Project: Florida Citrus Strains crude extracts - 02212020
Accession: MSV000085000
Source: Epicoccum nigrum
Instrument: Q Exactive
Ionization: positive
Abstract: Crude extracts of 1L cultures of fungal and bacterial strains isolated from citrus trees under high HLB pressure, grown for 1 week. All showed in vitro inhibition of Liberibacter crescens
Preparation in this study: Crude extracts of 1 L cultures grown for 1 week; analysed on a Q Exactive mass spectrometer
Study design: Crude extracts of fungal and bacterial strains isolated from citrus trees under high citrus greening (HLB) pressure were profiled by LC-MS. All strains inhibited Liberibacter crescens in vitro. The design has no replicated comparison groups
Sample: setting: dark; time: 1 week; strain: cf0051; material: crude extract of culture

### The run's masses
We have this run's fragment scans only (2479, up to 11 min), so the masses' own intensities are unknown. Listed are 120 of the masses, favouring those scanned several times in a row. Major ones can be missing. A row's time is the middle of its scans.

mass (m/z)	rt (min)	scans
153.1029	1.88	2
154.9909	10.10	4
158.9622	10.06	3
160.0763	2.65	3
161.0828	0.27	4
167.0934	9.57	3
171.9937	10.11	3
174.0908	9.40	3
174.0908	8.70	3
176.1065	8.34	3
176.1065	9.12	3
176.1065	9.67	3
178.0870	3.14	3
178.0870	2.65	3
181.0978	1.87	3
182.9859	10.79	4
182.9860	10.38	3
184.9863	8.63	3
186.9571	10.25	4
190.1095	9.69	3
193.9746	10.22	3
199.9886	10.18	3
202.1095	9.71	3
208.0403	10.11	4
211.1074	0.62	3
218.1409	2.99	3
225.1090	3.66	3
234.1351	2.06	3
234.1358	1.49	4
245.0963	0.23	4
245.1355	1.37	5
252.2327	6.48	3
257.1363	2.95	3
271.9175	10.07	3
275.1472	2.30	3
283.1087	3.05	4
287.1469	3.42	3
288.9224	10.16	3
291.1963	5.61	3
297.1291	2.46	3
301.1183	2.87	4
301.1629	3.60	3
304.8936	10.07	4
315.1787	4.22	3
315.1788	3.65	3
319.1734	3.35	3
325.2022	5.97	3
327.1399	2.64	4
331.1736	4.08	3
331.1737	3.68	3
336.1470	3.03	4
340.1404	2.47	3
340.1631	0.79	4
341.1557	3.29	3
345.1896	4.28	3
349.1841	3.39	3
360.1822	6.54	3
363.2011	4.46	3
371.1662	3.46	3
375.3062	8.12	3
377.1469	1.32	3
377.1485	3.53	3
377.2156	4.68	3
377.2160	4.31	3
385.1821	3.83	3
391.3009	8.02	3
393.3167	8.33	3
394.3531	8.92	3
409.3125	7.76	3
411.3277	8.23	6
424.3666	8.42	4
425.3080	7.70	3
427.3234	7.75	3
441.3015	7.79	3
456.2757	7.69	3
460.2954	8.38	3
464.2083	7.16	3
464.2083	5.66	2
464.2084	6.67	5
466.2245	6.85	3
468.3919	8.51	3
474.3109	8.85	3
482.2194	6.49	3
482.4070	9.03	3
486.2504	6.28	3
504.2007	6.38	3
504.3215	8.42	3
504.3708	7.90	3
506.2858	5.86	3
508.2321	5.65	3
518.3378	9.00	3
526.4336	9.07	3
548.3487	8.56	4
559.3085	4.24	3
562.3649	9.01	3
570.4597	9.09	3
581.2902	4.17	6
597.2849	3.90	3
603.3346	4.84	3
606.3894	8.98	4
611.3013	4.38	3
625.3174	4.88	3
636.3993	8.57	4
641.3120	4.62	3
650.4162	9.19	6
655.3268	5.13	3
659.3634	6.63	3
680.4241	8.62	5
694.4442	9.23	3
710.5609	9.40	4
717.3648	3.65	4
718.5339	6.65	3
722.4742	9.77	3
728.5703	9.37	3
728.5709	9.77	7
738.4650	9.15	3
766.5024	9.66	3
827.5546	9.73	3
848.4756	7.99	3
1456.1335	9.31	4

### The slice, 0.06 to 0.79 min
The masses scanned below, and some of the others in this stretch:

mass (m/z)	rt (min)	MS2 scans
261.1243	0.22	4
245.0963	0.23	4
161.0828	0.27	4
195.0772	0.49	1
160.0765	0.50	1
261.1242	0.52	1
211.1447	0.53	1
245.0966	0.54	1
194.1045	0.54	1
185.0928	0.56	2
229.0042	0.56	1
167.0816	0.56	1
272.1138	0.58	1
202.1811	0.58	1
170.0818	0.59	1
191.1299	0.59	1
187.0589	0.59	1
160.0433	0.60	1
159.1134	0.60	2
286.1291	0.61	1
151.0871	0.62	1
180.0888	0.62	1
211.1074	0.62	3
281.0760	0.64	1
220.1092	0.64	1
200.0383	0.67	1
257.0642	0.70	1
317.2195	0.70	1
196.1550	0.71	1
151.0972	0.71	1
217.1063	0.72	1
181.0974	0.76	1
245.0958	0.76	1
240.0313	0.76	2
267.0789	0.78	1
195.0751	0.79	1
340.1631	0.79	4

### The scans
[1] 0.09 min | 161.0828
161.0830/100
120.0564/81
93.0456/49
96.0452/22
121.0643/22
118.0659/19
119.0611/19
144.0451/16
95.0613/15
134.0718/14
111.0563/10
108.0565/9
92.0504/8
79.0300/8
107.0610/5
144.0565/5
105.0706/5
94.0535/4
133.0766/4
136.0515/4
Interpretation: Ion formula C8H9N4+; adduct and structure open. Estimated probability 1.00.
Peak formulas, by exact mass:
  79.0300 C4H3N2+ (C4H6N2 lost)
  92.0504 C6H6N+ (C2H3N3 lost)
  93.0456 C5H5N2+ (C3H4N2 lost)
  95.0613 C5H7N2+ (C3H2N2 lost)
  107.0610 C6H7N2+ (C2H2N2 lost)
  108.0565 C5H6N3+ (C3H3N lost)
  119.0611 C7H7N2+ (CH2N2 lost)
  120.0564 C6H6N3+ (C2H3N lost)
  121.0643 C6H7N3+•
  134.0718 C7H8N3+ (HCN lost)
  144.0565 C8H6N3+ (NH3 lost)
  161.0830 C8H9N4+ (precursor)

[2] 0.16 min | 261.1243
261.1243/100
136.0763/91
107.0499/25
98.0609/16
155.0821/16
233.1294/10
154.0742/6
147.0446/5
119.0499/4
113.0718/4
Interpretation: cyclo(tyrosyl-prolyl), C14H16N2O3, [M+H]+, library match (level 2). SMILES O=C1NC(Cc2ccc(O)cc2)C(=O)N2CCCC12.
Peak formulas, by exact mass:
  98.0609 C5H8NO+ (C9H9NO2 lost)
  107.0499 C7H7O+ hydroxybenzyl
  113.0718 C5H9N2O+ (C9H8O2 lost)
  119.0499 C8H7O+ (C6H10N2O2 lost)
  136.0763 C8H10NO+ tyrosine immonium
  147.0446 C9H7O2+ (C5H10N2O lost)
  155.0821 C7H11N2O2+ from *C1NC(=O)C2CCCN2C1=O
  233.1294 C13H17N2O2+ (CO lost)
  261.1243 C14H17N2O3+ (precursor)

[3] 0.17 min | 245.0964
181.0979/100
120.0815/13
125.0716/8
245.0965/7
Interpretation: C10H17N2O3S+; most likely C10H16N2O3S as [M+H]+. No structure assigned. Estimated probability 0.97. Class: Carboxylic acids and derivatives.
Possible structures for C10H16N2O3S [M+H]+ (probability):
  Cyclo(L-Pro-OMet), C[S+]([O-])CCC1NC(=O)C2CCCN2C1=O 0.36
  none of these 0.64
Peak formulas, by exact mass:
  120.0815 C8H10N+ (C2H7NO3S lost)
  125.0716 C6H9N2O+ (C4H8O2S lost)
  181.0979 C9H13N2O2+ (CH4OS lost)
  245.0965 C10H17N2O3S+ (precursor)

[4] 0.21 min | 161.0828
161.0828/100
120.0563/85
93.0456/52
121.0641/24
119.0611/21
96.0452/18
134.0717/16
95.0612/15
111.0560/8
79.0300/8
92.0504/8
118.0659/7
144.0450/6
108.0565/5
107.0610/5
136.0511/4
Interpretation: Ion formula C8H9N4+; adduct and structure open. Estimated probability 1.00.
Peak formulas, by exact mass:
  79.0300 C4H3N2+ (C4H6N2 lost)
  92.0504 C6H6N+ (C2H3N3 lost)
  93.0456 C5H5N2+ (C3H4N2 lost)
  95.0612 C5H7N2+ (C3H2N2 lost)
  107.0610 C6H7N2+ (C2H2N2 lost)
  108.0565 C5H6N3+ (C3H3N lost)
  119.0611 C7H7N2+ (CH2N2 lost)
  120.0563 C6H6N3+ (C2H3N lost)
  121.0641 C6H7N3+•
  134.0717 C7H8N3+ (HCN lost)
  161.0828 C8H9N4+ (precursor)

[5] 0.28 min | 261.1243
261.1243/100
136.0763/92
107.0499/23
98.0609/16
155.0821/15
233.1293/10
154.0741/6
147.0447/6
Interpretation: Neutral formula C14H16N2O3 ([M+H]+); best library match cyclo(tyrosyl-prolyl), SMILES C1CCC2C(=O)NC(Cc3ccc(O)cc3)C(=O)N12.
Peak formulas, by exact mass:
  98.0609 C5H8NO+ (C9H9NO2 lost)
  107.0499 C7H7O+ hydroxybenzyl
  136.0763 C8H10NO+ tyrosine immonium
  147.0447 C9H7O2+ (C5H10N2O lost)
  155.0821 C7H11N2O2+ from *C1NC(=O)C2CCCN2C1=O
  233.1293 C13H17N2O2+ (CO lost)
  261.1243 C14H17N2O3+ (precursor)

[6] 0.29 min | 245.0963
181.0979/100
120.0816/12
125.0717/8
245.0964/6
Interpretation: C10H17N2O3S+; most likely C10H16N2O3S as [M+H]+. No structure assigned. Estimated probability 0.97. Class: Carboxylic acids and derivatives.
Possible structures for C10H16N2O3S [M+H]+ (probability):
  Cyclo(L-Pro-OMet), C[S+]([O-])CCC1NC(=O)C2CCCN2C1=O 0.36
  none of these 0.64
Peak formulas, by exact mass:
  120.0816 C8H10N+ (C2H7NO3S lost)
  125.0717 C6H9N2O+ (C4H8O2S lost)
  181.0979 C9H13N2O2+ (CH4OS lost)
  245.0964 C10H17N2O3S+ (precursor)

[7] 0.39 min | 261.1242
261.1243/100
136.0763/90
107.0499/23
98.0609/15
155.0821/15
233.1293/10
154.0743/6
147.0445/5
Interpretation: Level 2: cyclo(tyrosyl-prolyl) | C14H16N2O3 | [M+H]+ | O=C1NC(Cc2ccc(O)cc2)C(=O)N2CCCC12 A positional isomer or stereoisomer could give the same spectrum.
Peak formulas, by exact mass:
  98.0609 C5H8NO+ (C9H9NO2 lost)
  107.0499 C7H7O+ hydroxybenzyl
  136.0763 C8H10NO+ tyrosine immonium
  147.0445 C9H7O2+ (C5H10N2O lost)
  155.0821 C7H11N2O2+ from *C1NC(=O)C2CCCN2C1=O
  233.1293 C13H17N2O2+ (CO lost)
  261.1243 C14H17N2O3+ (precursor)

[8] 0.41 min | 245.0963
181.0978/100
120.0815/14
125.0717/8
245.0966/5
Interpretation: C10H17N2O3S+; most likely C10H16N2O3S as [M+H]+. No structure assigned. Estimated probability 0.97. Class: Carboxylic acids and derivatives.
Possible structures for C10H16N2O3S [M+H]+ (probability):
  Cyclo(L-Pro-OMet), C[S+]([O-])CCC1NC(=O)C2CCCN2C1=O 0.36
  none of these 0.64
Peak formulas, by exact mass:
  120.0815 C8H10N+ (C2H7NO3S lost)
  125.0717 C6H9N2O+ (C4H8O2S lost)
  181.0978 C9H13N2O2+ (CH4OS lost)
  245.0966 C10H17N2O3S+ (precursor)

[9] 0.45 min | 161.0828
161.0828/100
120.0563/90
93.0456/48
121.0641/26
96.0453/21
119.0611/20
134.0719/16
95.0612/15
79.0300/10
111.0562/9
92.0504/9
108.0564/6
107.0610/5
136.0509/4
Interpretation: Ion formula C8H9N4+; adduct and structure open. Estimated probability 1.00.
Peak formulas, by exact mass:
  79.0300 C4H3N2+ (C4H6N2 lost)
  92.0504 C6H6N+ (C2H3N3 lost)
  93.0456 C5H5N2+ (C3H4N2 lost)
  95.0612 C5H7N2+ (C3H2N2 lost)
  107.0610 C6H7N2+ (C2H2N2 lost)
  108.0564 C5H6N3+ (C3H3N lost)
  119.0611 C7H7N2+ (CH2N2 lost)
  120.0563 C6H6N3+ (C2H3N lost)
  121.0641 C6H7N3+•
  134.0719 C7H8N3+ (HCN lost)
  161.0828 C8H9N4+ (precursor)

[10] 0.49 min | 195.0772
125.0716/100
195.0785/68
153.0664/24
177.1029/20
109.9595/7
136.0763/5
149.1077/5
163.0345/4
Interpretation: Ion formula C9H11N2O3+; adduct and structure open. A better scan would help confirm this. Estimated probability 0.96.
Peak formulas, by exact mass:
  125.0716 C6H9N2O+ (C3H2O2 lost)
  136.0763 C8H10NO+ (CHNO2 lost)
  153.0664 C7H9N2O2+ (C2H2O lost)
  195.0785 C9H11N2O3+ (precursor)

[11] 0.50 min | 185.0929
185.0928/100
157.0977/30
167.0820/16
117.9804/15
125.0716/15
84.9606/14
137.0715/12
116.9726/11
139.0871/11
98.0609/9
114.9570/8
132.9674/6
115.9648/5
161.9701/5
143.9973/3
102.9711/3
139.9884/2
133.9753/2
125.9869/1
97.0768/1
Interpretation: Ion formula C8H13N2O3+; adduct and structure open. Estimated probability 0.98.
Peak formulas, by exact mass:
  97.0768 C5H9N2+ (C3H4O3 lost)
  98.0609 C5H8NO+ (C3H5NO2 lost)
  125.0716 C6H9N2O+ (C2H4O2 lost)
  137.0715 C7H9N2O+ (CH4O2 lost)
  139.0871 C7H11N2O+ (CH2O2 lost)
  157.0977 C7H13N2O2+ (CO lost)
  167.0820 C8H11N2O2+ (H2O lost)
  185.0928 C8H13N2O3+ (precursor)

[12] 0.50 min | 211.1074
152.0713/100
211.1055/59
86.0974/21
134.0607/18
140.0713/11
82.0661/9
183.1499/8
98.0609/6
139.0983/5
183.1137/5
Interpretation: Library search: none. No formula scored well. By mass alone: 152.0713 C8H10NO2+, 140.0713 C7H10NO2+, 98.0609 C5H8NO+, 86.0974 C5H12N+, 82.0661 C5H8N+. Possible markers: 86.0974 (leucine or isoleucine immonium).

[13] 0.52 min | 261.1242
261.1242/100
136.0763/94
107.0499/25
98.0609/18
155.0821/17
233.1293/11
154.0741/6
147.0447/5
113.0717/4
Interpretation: [M+H]+, C14H16N2O3, O=C1NC(Cc2ccc(O)cc2)C(=O)N2CCCC12, cyclo(tyrosyl-prolyl) [level 2].
Peak formulas, by exact mass:
  98.0609 C5H8NO+ (C9H9NO2 lost)
  107.0499 C7H7O+ hydroxybenzyl
  113.0717 C5H9N2O+ (C9H8O2 lost)
  136.0763 C8H10NO+ tyrosine immonium
  147.0447 C9H7O2+ (C5H10N2O lost)
  155.0821 C7H11N2O2+ from *C1NC(=O)C2CCCN2C1=O
  233.1293 C13H17N2O2+ (CO lost)
  261.1242 C14H17N2O3+ (precursor)

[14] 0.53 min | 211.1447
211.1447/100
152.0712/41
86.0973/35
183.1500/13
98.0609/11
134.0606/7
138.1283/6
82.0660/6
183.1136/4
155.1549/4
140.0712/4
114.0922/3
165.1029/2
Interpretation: Ion formula C11H19N2O2+; adduct and structure open. Estimated probability 1.00.
Peak formulas, by exact mass:
  82.0660 C5H8N+ (C6H11NO2 lost)
  86.0973 C5H12N+ (C6H7NO2 lost)
  98.0609 C5H8NO+ (C6H11NO lost)
  114.0922 C6H12NO+ (C5H7NO lost)
  134.0606 C8H8NO+
  138.1283 C9H16N+ (C2H3NO2 lost)
  140.0712 C7H10NO2+ (C4H9N lost)
  152.0712 C8H10NO2+ (C3H9N lost)
  155.1549 C9H19N2+ (C2O2 lost)
  165.1029 C9H13N2O+ (C2H6O lost)
  183.1136 C9H15N2O2+ (C2H4 lost)
  183.1500 C10H19N2O+ (CO lost)
  211.1447 C11H19N2O2+ (precursor)

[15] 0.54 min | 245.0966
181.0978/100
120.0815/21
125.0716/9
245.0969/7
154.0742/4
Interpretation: C10H17N2O3S+; most likely C10H16N2O3S as [M+H]+. No structure assigned. Estimated probability 0.96.
Possible structures for C10H16N2O3S [M+H]+ (probability):
  Cyclo(L-Pro-OMet), C[S+]([O-])CCC1NC(=O)C2CCCN2C1=O 0.36
  none of these 0.64
Peak formulas, by exact mass:
  120.0815 C8H10N+ (C2H7NO3S lost)
  125.0716 C6H9N2O+ (C4H8O2S lost)
  181.0978 C9H13N2O2+ (CH4OS lost)
  245.0969 C10H17N2O3S+ (precursor)

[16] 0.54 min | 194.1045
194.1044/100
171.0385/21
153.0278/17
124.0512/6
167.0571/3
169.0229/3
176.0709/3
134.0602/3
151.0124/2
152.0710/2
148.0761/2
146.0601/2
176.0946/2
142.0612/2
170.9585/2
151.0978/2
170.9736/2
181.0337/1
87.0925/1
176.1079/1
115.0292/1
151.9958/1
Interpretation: Best ion formula, uncertain: C8H12N5O+. The call may need more than this one scan.

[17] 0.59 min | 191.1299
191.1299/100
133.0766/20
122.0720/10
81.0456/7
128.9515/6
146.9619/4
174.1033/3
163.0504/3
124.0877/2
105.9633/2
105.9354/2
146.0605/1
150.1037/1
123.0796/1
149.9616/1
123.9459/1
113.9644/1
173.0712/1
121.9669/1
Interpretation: Best ion formula, uncertain: C10H15N4+. Estimated probability 0.59.
Peak formulas, by exact mass:
  81.0456 C4H5N2+ (C6H10N2 lost)
  122.0720 C6H8N3+ (C4H7N lost)
  124.0877 C6H10N3+ (C4H5N lost)
  133.0766 C8H9N2+ (C2H6N2 lost)
  150.1037 C8H12N3+ (C2H3N lost)
  174.1033 C10H12N3+ (NH3 lost)
  191.1299 C10H15N4+ (precursor)

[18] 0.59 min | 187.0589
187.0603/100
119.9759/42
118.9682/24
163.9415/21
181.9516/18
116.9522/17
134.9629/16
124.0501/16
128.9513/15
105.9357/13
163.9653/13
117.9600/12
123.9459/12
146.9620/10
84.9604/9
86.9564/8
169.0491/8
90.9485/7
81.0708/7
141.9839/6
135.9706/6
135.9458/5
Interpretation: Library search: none. No formula scored well. Mass differences fit H2O to 169.0491.

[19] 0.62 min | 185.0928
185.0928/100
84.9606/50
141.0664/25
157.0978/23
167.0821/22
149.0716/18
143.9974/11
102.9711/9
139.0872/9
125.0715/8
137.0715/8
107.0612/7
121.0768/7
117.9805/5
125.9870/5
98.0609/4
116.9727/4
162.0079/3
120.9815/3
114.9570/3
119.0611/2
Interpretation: Ion formula C8H13N2O3+; adduct and structure open. Estimated probability 0.98.
Peak formulas, by exact mass:
  98.0609 C5H8NO+ (C3H5NO2 lost)
  107.0612 C6H7N2+ (C2H6O3 lost)
  119.0611 C7H7N2+
  121.0768 C7H9N2+ (CH2O2 + H2O lost)
  125.0715 C6H9N2O+ (C2H4O2 lost)
  137.0715 C7H9N2O+ (CH4O2 lost)
  139.0872 C7H11N2O+ (CH2O2 lost)
  141.0664 C6H9N2O2+ (C2H4O lost)
  149.0716 C8H9N2O+ (2 H2O lost)
  157.0978 C7H13N2O2+ (CO lost)
  167.0821 C8H11N2O2+ (H2O lost)
  185.0928 C8H13N2O3+ (precursor)

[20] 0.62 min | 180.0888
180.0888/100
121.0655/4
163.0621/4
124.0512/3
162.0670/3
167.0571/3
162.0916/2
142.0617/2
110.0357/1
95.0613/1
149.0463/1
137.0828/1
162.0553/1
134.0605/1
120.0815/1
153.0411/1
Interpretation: C7H10N5O+; most likely C7H9N5O as [M+H]+. No structure assigned.

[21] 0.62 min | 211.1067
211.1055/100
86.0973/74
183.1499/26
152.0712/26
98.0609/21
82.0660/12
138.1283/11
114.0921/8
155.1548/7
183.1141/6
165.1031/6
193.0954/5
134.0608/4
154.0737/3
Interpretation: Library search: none. No formula scored well. By mass alone: 165.1031 C9H13N2O+, 152.0712 C8H10NO2+, 114.0921 C6H12NO+, 98.0609 C5H8NO+, 86.0973 C5H12N+, 82.0660 C5H8N+. Possible markers: 86.0973 (leucine or isoleucine immonium).

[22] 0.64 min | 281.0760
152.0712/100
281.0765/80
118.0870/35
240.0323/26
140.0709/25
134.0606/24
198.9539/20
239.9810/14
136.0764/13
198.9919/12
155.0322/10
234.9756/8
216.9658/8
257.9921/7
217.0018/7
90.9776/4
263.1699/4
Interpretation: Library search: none. No formula scored well. By mass alone: 152.0712 C8H10NO2+, 136.0764 C8H10NO+, 118.0870 C5H12NO2+.

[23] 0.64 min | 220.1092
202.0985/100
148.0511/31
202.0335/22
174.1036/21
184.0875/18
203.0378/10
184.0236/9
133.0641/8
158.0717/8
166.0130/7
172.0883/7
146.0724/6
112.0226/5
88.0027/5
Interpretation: C11H14N3O2+; most likely C11H13N3O2 as [M+H]+. No structure assigned. Estimated probability 0.81.
Peak formulas, by exact mass:
  146.0724 C8H8N3+ (C3H6O2 lost)
  148.0511 C7H6N3O+ (C4H8O lost)
  158.0717 C9H8N3+ (C2H6O2 lost)
  172.0883 C10H10N3+ (CH4O2 lost)
  174.1036 C10H12N3+ (CH2O2 lost)
  184.0875 C11H10N3+ (2 H2O lost)
  202.0985 C11H12N3O+ (H2O lost)

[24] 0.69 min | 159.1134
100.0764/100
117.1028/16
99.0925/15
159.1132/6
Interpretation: Likely N-(3-acetamidopropyl)acetamide, CC(=O)NCCCNC(C)=O (C7H14N2O2, [M+H]+). Estimated probability 0.72.
Possible structures for C7H14N2O2 [M+H]+ (probability):
  N-(3-acetamidopropyl)acetamide, CC(=O)NCCCNC(C)=O 0.72
  none of these 0.28
Peak formulas, by exact mass:
  99.0925 C5H11N2+ (C2H4O2 lost)
  100.0764 C5H10NO+ from *CCCNC(C)=O
  117.1028 C5H13N2O+ (C2H2O lost)
  159.1132 C7H15N2O2+ (precursor)

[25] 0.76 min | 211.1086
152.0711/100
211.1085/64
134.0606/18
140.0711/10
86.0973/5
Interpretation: [M+H]+ of C10H14N2O3; best candidate, uncertain: CC(=O)NCc1c(CO)cnc(C)c1O. Estimated probability 0.60.
Possible structures for C10H14N2O3 [M+H]+ (probability):
  CC(=O)NCc1c(CO)cnc(C)c1O 0.60
  CC(=O)NCc1c(C)cc(C)n(O)c1=O 0.04
  none of these 0.36
Peak formulas, by exact mass:
  86.0973 C5H12N+ (C5H3NO3 lost)
  134.0606 C8H8NO+ (C2H7NO2 lost)
  140.0711 C7H10NO2+ (C3H5NO lost)
  152.0711 C8H10NO2+ (C2H5NO lost)
  211.1085 C10H15N2O3+ (precursor)

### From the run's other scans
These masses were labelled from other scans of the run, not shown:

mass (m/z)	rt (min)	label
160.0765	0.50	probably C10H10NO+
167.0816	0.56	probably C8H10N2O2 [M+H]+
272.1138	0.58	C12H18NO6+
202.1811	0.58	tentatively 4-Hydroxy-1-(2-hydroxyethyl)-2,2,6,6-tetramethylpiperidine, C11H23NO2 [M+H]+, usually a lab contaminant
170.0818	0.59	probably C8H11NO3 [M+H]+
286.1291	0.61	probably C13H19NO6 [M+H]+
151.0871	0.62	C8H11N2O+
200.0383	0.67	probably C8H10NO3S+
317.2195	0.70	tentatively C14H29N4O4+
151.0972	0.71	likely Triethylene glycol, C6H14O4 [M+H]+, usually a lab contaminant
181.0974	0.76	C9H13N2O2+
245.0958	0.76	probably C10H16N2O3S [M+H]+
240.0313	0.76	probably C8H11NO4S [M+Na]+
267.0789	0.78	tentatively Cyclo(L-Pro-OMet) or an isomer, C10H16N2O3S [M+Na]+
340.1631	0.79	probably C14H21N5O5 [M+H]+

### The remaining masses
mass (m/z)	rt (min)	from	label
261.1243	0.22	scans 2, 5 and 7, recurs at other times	putatively cyclo(tyrosyl-prolyl), C14H16N2O3 [M+H]+ (perhaps background, or a peak's tail)
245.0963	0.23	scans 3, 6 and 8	probably C10H16N2O3S [M+H]+
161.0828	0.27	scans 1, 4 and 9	C8H9N4+
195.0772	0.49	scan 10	probably C9H11N2O3+
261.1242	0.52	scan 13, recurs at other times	putatively cyclo(tyrosyl-prolyl), C14H16N2O3 [M+H]+ (perhaps background, or a peak's tail)
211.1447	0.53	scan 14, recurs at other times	C11H19N2O2+ (perhaps background, or a peak's tail)
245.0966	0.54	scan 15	probably C10H16N2O3S [M+H]+
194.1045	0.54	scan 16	tentatively C8H12N5O+
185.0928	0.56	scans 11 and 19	C8H13N2O3+
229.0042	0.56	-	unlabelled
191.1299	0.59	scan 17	tentatively C10H15N4+
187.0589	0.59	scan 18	unlabelled
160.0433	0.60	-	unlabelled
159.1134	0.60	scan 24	likely N-(3-acetamidopropyl)acetamide, C7H14N2O2 [M+H]+
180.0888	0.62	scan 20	probably C7H9N5O [M+H]+
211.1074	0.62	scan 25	tentatively CC(=O)NCc1c(CO)cnc(C)c1O, C10H14N2O3 [M+H]+
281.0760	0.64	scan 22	unlabelled
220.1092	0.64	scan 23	probably C11H13N3O2 [M+H]+
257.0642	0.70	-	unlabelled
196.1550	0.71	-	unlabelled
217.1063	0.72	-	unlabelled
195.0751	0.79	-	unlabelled